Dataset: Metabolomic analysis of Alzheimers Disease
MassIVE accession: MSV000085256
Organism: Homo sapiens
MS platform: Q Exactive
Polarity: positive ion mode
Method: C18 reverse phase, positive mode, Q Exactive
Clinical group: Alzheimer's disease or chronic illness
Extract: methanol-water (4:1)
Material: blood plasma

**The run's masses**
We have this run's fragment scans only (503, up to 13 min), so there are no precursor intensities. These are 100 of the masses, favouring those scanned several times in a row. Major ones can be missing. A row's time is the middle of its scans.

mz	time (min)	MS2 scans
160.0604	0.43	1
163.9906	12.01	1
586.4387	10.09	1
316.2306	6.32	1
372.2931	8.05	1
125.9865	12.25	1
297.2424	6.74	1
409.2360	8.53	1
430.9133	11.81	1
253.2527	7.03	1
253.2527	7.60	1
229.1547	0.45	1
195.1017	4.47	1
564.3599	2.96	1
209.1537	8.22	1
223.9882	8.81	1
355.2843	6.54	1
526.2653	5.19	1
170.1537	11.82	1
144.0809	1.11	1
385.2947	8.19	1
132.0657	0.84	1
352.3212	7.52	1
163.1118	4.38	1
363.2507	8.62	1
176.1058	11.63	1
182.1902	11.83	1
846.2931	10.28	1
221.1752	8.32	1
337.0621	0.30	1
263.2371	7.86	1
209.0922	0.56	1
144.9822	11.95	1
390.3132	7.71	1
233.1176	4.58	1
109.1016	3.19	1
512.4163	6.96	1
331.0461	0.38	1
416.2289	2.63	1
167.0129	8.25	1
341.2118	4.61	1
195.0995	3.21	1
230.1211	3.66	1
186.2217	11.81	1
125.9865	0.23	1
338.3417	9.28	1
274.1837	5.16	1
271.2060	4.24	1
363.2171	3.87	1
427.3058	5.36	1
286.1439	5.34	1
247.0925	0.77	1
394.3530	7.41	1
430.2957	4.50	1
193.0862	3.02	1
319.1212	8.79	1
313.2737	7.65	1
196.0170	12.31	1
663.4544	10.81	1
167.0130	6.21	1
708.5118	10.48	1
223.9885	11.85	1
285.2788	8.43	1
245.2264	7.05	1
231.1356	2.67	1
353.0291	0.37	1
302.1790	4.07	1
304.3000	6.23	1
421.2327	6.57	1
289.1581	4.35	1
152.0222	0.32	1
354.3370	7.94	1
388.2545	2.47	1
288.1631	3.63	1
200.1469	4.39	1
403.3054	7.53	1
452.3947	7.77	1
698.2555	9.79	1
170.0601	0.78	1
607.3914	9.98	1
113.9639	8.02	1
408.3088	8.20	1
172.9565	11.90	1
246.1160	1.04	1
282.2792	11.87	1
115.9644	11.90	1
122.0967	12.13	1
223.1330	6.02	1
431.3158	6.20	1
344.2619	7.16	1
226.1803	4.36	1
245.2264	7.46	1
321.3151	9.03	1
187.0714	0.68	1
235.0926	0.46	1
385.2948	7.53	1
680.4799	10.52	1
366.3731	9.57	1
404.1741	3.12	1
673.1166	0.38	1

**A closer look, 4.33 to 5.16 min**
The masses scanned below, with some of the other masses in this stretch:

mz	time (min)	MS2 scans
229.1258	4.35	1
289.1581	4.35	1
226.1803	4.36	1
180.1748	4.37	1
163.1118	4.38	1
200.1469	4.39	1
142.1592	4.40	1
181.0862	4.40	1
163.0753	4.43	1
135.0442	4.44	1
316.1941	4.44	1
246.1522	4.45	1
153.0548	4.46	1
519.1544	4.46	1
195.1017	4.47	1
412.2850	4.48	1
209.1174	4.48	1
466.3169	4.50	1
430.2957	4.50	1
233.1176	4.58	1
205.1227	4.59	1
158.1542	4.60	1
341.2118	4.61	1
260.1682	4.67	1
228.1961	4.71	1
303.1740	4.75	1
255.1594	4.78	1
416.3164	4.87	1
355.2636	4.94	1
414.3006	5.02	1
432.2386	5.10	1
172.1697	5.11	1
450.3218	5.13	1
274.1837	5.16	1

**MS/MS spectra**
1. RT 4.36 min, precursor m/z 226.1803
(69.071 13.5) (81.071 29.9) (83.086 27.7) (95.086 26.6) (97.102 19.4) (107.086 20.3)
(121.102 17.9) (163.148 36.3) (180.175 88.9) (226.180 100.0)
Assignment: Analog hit: FA 13:1;O2 | [M+H-H2O]+ | delta -0.9840 | +HN -O. Ion formula C13H24NO2+. Most simply O replaced by NH (such as acid to amide), position undetermined. The formula is firmer than the structure.
Peaks: 69.071: C5H9+; 81.071: C6H9+; 83.086: C6H11+; 95.086: C7H11+; 97.102: C7H13+; 107.086: C8H11+; 121.102: C9H13+; 163.148: C12H19+ loss of CH5NO2; 180.175: C12H22N+ loss of CH2O2; 226.180: C13H24NO2+ (precursor)

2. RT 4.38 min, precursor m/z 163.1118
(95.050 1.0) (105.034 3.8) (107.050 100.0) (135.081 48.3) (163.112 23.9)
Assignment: Composition C11H15O+; not identified further. Confidence 1.00.
Peaks: 107.050: C7H7O+ loss of C4H8; 135.081: C9H11O+ loss of C2H4; 163.112: C11H15O+ (precursor)
Possible structures for C11H16O2 [M+H-H2O]+ (probability): 1-(4-ethoxyphenyl)propan-1-ol, CCOc1ccc(C(O)CC)cc1: 14%; something else: 86%

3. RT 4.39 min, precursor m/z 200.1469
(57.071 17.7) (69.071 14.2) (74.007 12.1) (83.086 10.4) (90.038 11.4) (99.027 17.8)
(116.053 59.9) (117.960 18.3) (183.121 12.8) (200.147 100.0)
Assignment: Composition C11H22NS+; not identified further. Confidence 0.96.
Peaks: 57.071: C4H9+; 69.071: C5H9+; 74.007: C2H4NS+; 83.086: C6H11+; 90.038: C3H8NS+; 99.027: C5H7S+; 116.053: C5H10NS+ loss of C6H12; 183.121: C11H19S+ loss of NH3; 200.147: C11H22NS+ (precursor)

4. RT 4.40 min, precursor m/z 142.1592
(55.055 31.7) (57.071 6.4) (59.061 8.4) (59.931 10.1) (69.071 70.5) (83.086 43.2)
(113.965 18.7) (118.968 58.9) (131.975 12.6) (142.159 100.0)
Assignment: Composition C9H20N+; not identified further. Confidence 1.00.
Peaks: 55.055: C4H7+ loss of C5H13N; 57.071: C4H9+ loss of C5H11N; 69.071: C5H9+ loss of C4H11N; 83.086: C6H11+ loss of C3H9N; 142.159: C9H20N+ (precursor)

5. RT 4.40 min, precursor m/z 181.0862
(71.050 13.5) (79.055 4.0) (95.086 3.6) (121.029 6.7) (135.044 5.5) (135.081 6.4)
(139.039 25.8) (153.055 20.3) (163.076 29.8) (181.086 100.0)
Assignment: Ion C10H13O3+, likely [M+H]+ of C10H12O3; structure open. Confidence 0.81.
Peaks: 71.050: C4H7O+; 79.055: C6H7+; 95.086: C7H11+ loss of C3H2O3; 121.029: C7H5O2+ loss of C3H8O; 135.044: C8H7O2+ loss of C2H6O; 135.081: C9H11O+ loss of CH2O2; 139.039: C7H7O3+ loss of C3H6; 153.055: C8H9O3+ loss of C2H4; 163.076: C10H11O2+ loss of H2O; 181.086: C10H13O3+ (precursor)
Possible structures for C10H12O3 [M+H]+ (probability): 1-(2,4-Dihydroxyphenyl)-1-butanone, CCCC(=O)c1ccc(O)cc1O: 7%; 4-hydroxy-6-[(E)-pent-1-enyl]pyran-2-one, CCCC=Cc1cc(O)cc(=O)o1: 5%; something else: 88%

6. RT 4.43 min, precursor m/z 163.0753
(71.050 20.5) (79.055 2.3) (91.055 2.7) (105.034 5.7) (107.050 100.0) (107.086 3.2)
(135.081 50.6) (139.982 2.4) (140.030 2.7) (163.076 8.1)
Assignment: Appears at about the same time as scan 5, and the two masses fit one molecule, C10H12O3, as [M+H]+ there and [M+H-H2O]+ here. The ion is then C10H11O2+.
Peaks: 71.050: C4H7O+ loss of C6H4O; 105.034: C7H5O+ loss of C3H6O; 107.050: C7H7O+ loss of C3H4O; 135.081: C9H11O+ loss of CO; 163.076: C10H11O2+ (precursor)

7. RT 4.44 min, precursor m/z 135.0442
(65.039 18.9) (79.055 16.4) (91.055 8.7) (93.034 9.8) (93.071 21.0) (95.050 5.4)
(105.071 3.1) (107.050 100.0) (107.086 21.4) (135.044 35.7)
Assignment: Composition C8H7O2+; not identified further. Confidence 1.00.
Peaks: 65.039: C5H5+ loss of C3H2O2; 79.055: C6H7+ loss of C2O2; 91.055: C7H7+ loss of CO2; 93.034: C6H5O+ loss of C2H2O; 107.050: C7H7O+ loss of CO; 135.044: C8H7O2+ (precursor)

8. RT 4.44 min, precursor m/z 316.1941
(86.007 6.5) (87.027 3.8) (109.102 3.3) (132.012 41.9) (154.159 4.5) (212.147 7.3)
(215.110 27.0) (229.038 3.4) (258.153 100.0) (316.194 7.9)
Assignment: Ion C16H30NO3S+, likely [M+H]+ of C16H29NO3S; structure open. Confidence 0.97.
Peaks: 86.007: C3H4NS+; 132.012: C4H6NO2S+; 154.159: C10H20N+; 212.147: C12H22NS+; 215.110: C11H19O2S+; 258.153: C13H24NO2S+ loss of C3H6O; 316.194: C16H30NO3S+ (precursor)

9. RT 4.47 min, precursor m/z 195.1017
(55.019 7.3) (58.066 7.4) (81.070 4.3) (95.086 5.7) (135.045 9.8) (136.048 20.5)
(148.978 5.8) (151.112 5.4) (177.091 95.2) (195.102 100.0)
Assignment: Ion C11H15O3+, likely [M+H]+ of C11H14O3; structure open. Confidence 0.92.
Peaks: 55.019: C3H3O+; 81.070: C6H9+; 95.086: C7H11+; 135.045: C8H7O2+ loss of C3H8O; 151.112: C10H15O+ loss of CO2; 177.091: C11H13O2+ loss of H2O; 195.102: C11H15O3+ (precursor)
Possible structures for C11H14O3 [M+H]+ (probability): Cc1ccc(C(C)C)c(O)c1C(=O)O: 10%; something else: 90%

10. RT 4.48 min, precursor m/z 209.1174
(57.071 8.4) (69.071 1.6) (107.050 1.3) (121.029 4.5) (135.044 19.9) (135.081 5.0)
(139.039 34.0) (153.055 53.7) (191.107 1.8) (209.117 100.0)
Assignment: Composition C12H17O3+; not identified further. Confidence 1.00.
Peaks: 57.071: C4H9+; 121.029: C7H5O2+ loss of C5H12O; 135.044: C8H7O2+ loss of C4H10O; 135.081: C9H11O+ loss of C3H6O2; 139.039: C7H7O3+ loss of C5H10; 153.055: C8H9O3+ loss of C4H8; 209.117: C12H17O3+ (precursor)

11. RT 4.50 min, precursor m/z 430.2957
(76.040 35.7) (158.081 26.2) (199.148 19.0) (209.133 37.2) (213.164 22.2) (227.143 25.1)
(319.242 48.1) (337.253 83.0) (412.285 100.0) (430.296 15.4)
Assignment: [M+H-2H2O]+ of glycocholic acid (C26H43NO6); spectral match. C1C(O)CCC2(C)C1CC(O)C1C2CC(O)C2(C)C(C(C)CCC(O)=NCC(=O)O)CCC12.
Peaks: 76.040: C2H6NO2+; 158.081: C7H12NO3+; 199.148: C15H19+; 209.133: C16H17+; 213.164: C16H21+; 227.143: C16H19O+; 319.242: C24H31+; 337.253: C24H33O+ loss of C2H7NO3; 412.285: C26H38NO3+ loss of H2O; 430.296: C26H40NO4+ (precursor)

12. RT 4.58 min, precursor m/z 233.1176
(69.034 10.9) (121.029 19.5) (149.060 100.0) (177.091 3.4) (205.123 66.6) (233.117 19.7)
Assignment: Composition C14H17O3+; not identified further. Confidence 1.00. Class: Organooxygen compounds.
Peaks: 69.034: C4H5O+; 121.029: C7H5O2+; 149.060: C9H9O2+ loss of C5H8O; 205.123: C13H17O2+ loss of CO; 233.117: C14H17O3+ (precursor)

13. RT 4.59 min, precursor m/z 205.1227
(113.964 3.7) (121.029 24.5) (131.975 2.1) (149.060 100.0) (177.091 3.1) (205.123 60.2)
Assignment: Composition C13H17O2+; not identified further. Confidence 0.99. Class: Organooxygen compounds. May be an in-source fragment.
Peaks: 121.029: C7H5O2+ loss of C6H12; 149.060: C9H9O2+ loss of C4H8; 205.123: C13H17O2+ (precursor)

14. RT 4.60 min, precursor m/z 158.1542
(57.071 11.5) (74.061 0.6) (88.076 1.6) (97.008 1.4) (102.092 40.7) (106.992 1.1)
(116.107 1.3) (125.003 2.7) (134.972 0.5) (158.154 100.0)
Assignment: Ion C9H20NO+, likely [M+H]+ of C9H19NO; structure open. Confidence 0.97.
Peaks: 57.071: C4H9+; 88.076: C4H10NO+ loss of C5H10; 102.092: C5H12NO+ loss of C4H8; 158.154: C9H20NO+ (precursor)

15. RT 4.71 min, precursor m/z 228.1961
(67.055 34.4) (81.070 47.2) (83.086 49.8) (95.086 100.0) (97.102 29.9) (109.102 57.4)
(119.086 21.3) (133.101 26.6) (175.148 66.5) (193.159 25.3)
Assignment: Composition C13H26NO2+; not identified further. Confidence 1.00.
Peaks: 67.055: C5H7+; 81.070: C6H9+; 83.086: C6H11+; 95.086: C7H11+; 97.102: C7H13+; 109.102: C8H13+; 119.086: C9H11+; 133.101: C10H13+; 175.148: C13H19+ loss of 2 H2O + NH3; 193.159: C13H21O+ loss of H2O + NH3

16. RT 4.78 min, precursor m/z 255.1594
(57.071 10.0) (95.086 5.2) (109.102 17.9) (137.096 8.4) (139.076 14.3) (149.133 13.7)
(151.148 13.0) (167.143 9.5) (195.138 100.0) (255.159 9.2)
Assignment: Composition C14H23O4+; not identified further. Confidence 0.99.
Peaks: 57.071: C4H9+; 95.086: C7H11+; 109.102: C8H13+; 137.096: C9H13O+; 139.076: C8H11O2+; 149.133: C11H17+; 151.148: C11H19+; 167.143: C11H19O+ loss of C3H4O3; 195.138: C12H19O2+ loss of C2H4O2; 255.159: C14H23O4+ (precursor)

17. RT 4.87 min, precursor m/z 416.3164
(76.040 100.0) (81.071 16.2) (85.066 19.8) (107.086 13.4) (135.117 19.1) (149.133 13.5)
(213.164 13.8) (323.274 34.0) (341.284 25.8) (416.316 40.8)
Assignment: Composition C26H42NO3+; not identified further. Confidence 1.00.
Peaks: 76.040: C2H6NO2+; 81.071: C6H9+; 85.066: C5H9O+; 107.086: C8H11+; 135.117: C10H15+; 149.133: C11H17+; 213.164: C16H21+; 323.274: C24H35+ loss of C2H7NO3; 416.316: C26H42NO3+ (precursor)

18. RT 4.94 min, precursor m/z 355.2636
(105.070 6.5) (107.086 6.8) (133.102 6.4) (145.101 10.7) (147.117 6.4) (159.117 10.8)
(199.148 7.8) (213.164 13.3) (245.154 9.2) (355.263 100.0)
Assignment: Composition C24H35O2+; not identified further. Confidence 1.00. Class: Steroids and steroid derivatives.
Peaks: 105.070: C8H9+; 107.086: C8H11+; 133.102: C10H13+; 145.101: C11H13+; 147.117: C11H15+; 159.117: C12H15+; 199.148: C15H19+; 213.164: C16H21+; 245.154: C16H21O2+; 355.263: C24H35O2+ (precursor)

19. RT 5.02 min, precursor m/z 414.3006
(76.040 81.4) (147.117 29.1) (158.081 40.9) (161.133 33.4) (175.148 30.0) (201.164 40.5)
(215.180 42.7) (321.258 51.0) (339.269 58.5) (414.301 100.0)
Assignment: Composition C26H40NO3+; not identified further. Confidence 1.00.
Peaks: 76.040: C2H6NO2+; 147.117: C11H15+; 158.081: C7H12NO3+; 161.133: C12H17+; 175.148: C13H19+; 201.164: C15H21+; 215.180: C16H23+; 321.258: C24H33+ loss of C2H7NO3; 339.269: C24H35O+ loss of C2H5NO2; 414.301: C26H40NO3+ (precursor)

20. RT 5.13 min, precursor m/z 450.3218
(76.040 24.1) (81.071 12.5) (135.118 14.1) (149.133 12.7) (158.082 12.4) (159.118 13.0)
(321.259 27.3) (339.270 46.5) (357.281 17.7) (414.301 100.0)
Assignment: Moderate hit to Glycoursodeoxycholic acid, CC12CCC(O)CC1CC(O)C1C2CCC2(C)C(C(C)CCC(=O)NCC(=O)O)CCC12; C26H43NO5 as [M+H]+. The formula is firmer than the structure. Could also be glycodeoxycholic acid (CC(CCC(=O)NCC(=O)O)C1CCC2C3CCC4CC(O)CCC4(C)C3CC(O)C12C).
Peaks: 76.040: C2H6NO2+; 81.071: C6H9+; 135.118: C10H15+; 149.133: C11H17+; 158.082: C7H12NO3+; 159.118: C12H15+; 321.259: C24H33+; 339.270: C24H35O+; 414.301: C26H40NO3+ loss of 2 H2O

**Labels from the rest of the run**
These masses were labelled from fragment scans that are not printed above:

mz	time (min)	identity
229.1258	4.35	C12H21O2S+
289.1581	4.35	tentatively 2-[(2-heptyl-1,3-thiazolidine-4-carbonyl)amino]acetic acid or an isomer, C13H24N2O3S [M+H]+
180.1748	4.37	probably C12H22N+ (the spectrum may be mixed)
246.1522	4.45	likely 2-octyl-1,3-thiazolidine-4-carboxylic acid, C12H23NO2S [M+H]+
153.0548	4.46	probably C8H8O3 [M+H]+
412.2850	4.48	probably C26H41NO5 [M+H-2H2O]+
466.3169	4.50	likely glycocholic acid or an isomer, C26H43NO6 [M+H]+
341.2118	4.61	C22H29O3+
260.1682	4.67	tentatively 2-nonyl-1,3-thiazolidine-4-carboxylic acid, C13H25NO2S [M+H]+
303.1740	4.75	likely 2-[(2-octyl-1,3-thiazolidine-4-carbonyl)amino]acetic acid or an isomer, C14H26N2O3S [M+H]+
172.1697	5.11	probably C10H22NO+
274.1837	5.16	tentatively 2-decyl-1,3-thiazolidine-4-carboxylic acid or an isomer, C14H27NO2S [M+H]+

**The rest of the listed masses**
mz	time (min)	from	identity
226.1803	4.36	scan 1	C13H24NO2+
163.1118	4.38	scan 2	C11H15O+
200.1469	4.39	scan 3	C11H22NS+
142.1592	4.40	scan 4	C9H20N+
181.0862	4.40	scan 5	probably C10H12O3 [M+H]+
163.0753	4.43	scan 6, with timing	probably [M+H-H2O]+ of the molecule that gives 181.0862 (C10H12O3)
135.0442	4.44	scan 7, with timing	probably [M+H-H2O]+ of the molecule that gives 153.0548 (C8H8O3)
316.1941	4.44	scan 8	probably C16H29NO3S [M+H]+
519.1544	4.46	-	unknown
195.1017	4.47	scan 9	probably C11H14O3 [M+H]+
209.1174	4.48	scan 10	C12H17O3+
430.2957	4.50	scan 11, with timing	probably [M+H-2H2O]+ of the molecule that gives 466.3169 (likely glycocholic acid or an isomer)
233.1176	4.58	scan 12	C14H17O3+
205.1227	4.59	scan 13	C13H17O2+
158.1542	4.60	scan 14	probably C9H19NO [M+H]+
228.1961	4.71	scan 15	C13H26NO2+
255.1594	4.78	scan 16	C14H23O4+
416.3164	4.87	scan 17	C26H42NO3+
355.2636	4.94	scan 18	C24H35O2+
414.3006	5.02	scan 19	C26H40NO3+
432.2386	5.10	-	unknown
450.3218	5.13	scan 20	tentatively Glycoursodeoxycholic acid or an isomer, C26H43NO5 [M+H]+

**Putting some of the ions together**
- At 4.40 min, 2 masses probably come from one molecule, C10H12O3: 181.0862 [M+H]+ and 163.0753 [M+H-H2O]+.
- At 4.46 min, 2 masses probably come from one molecule, C8H8O3: 153.0548 [M+H]+ and 135.0442 [M+H-H2O]+.
- At 4.50 min, 2 masses probably come from one molecule, likely glycocholic acid or an isomer (C26H43NO6): 466.3169 [M+H]+ and 430.2957 [M+H-2H2O]+.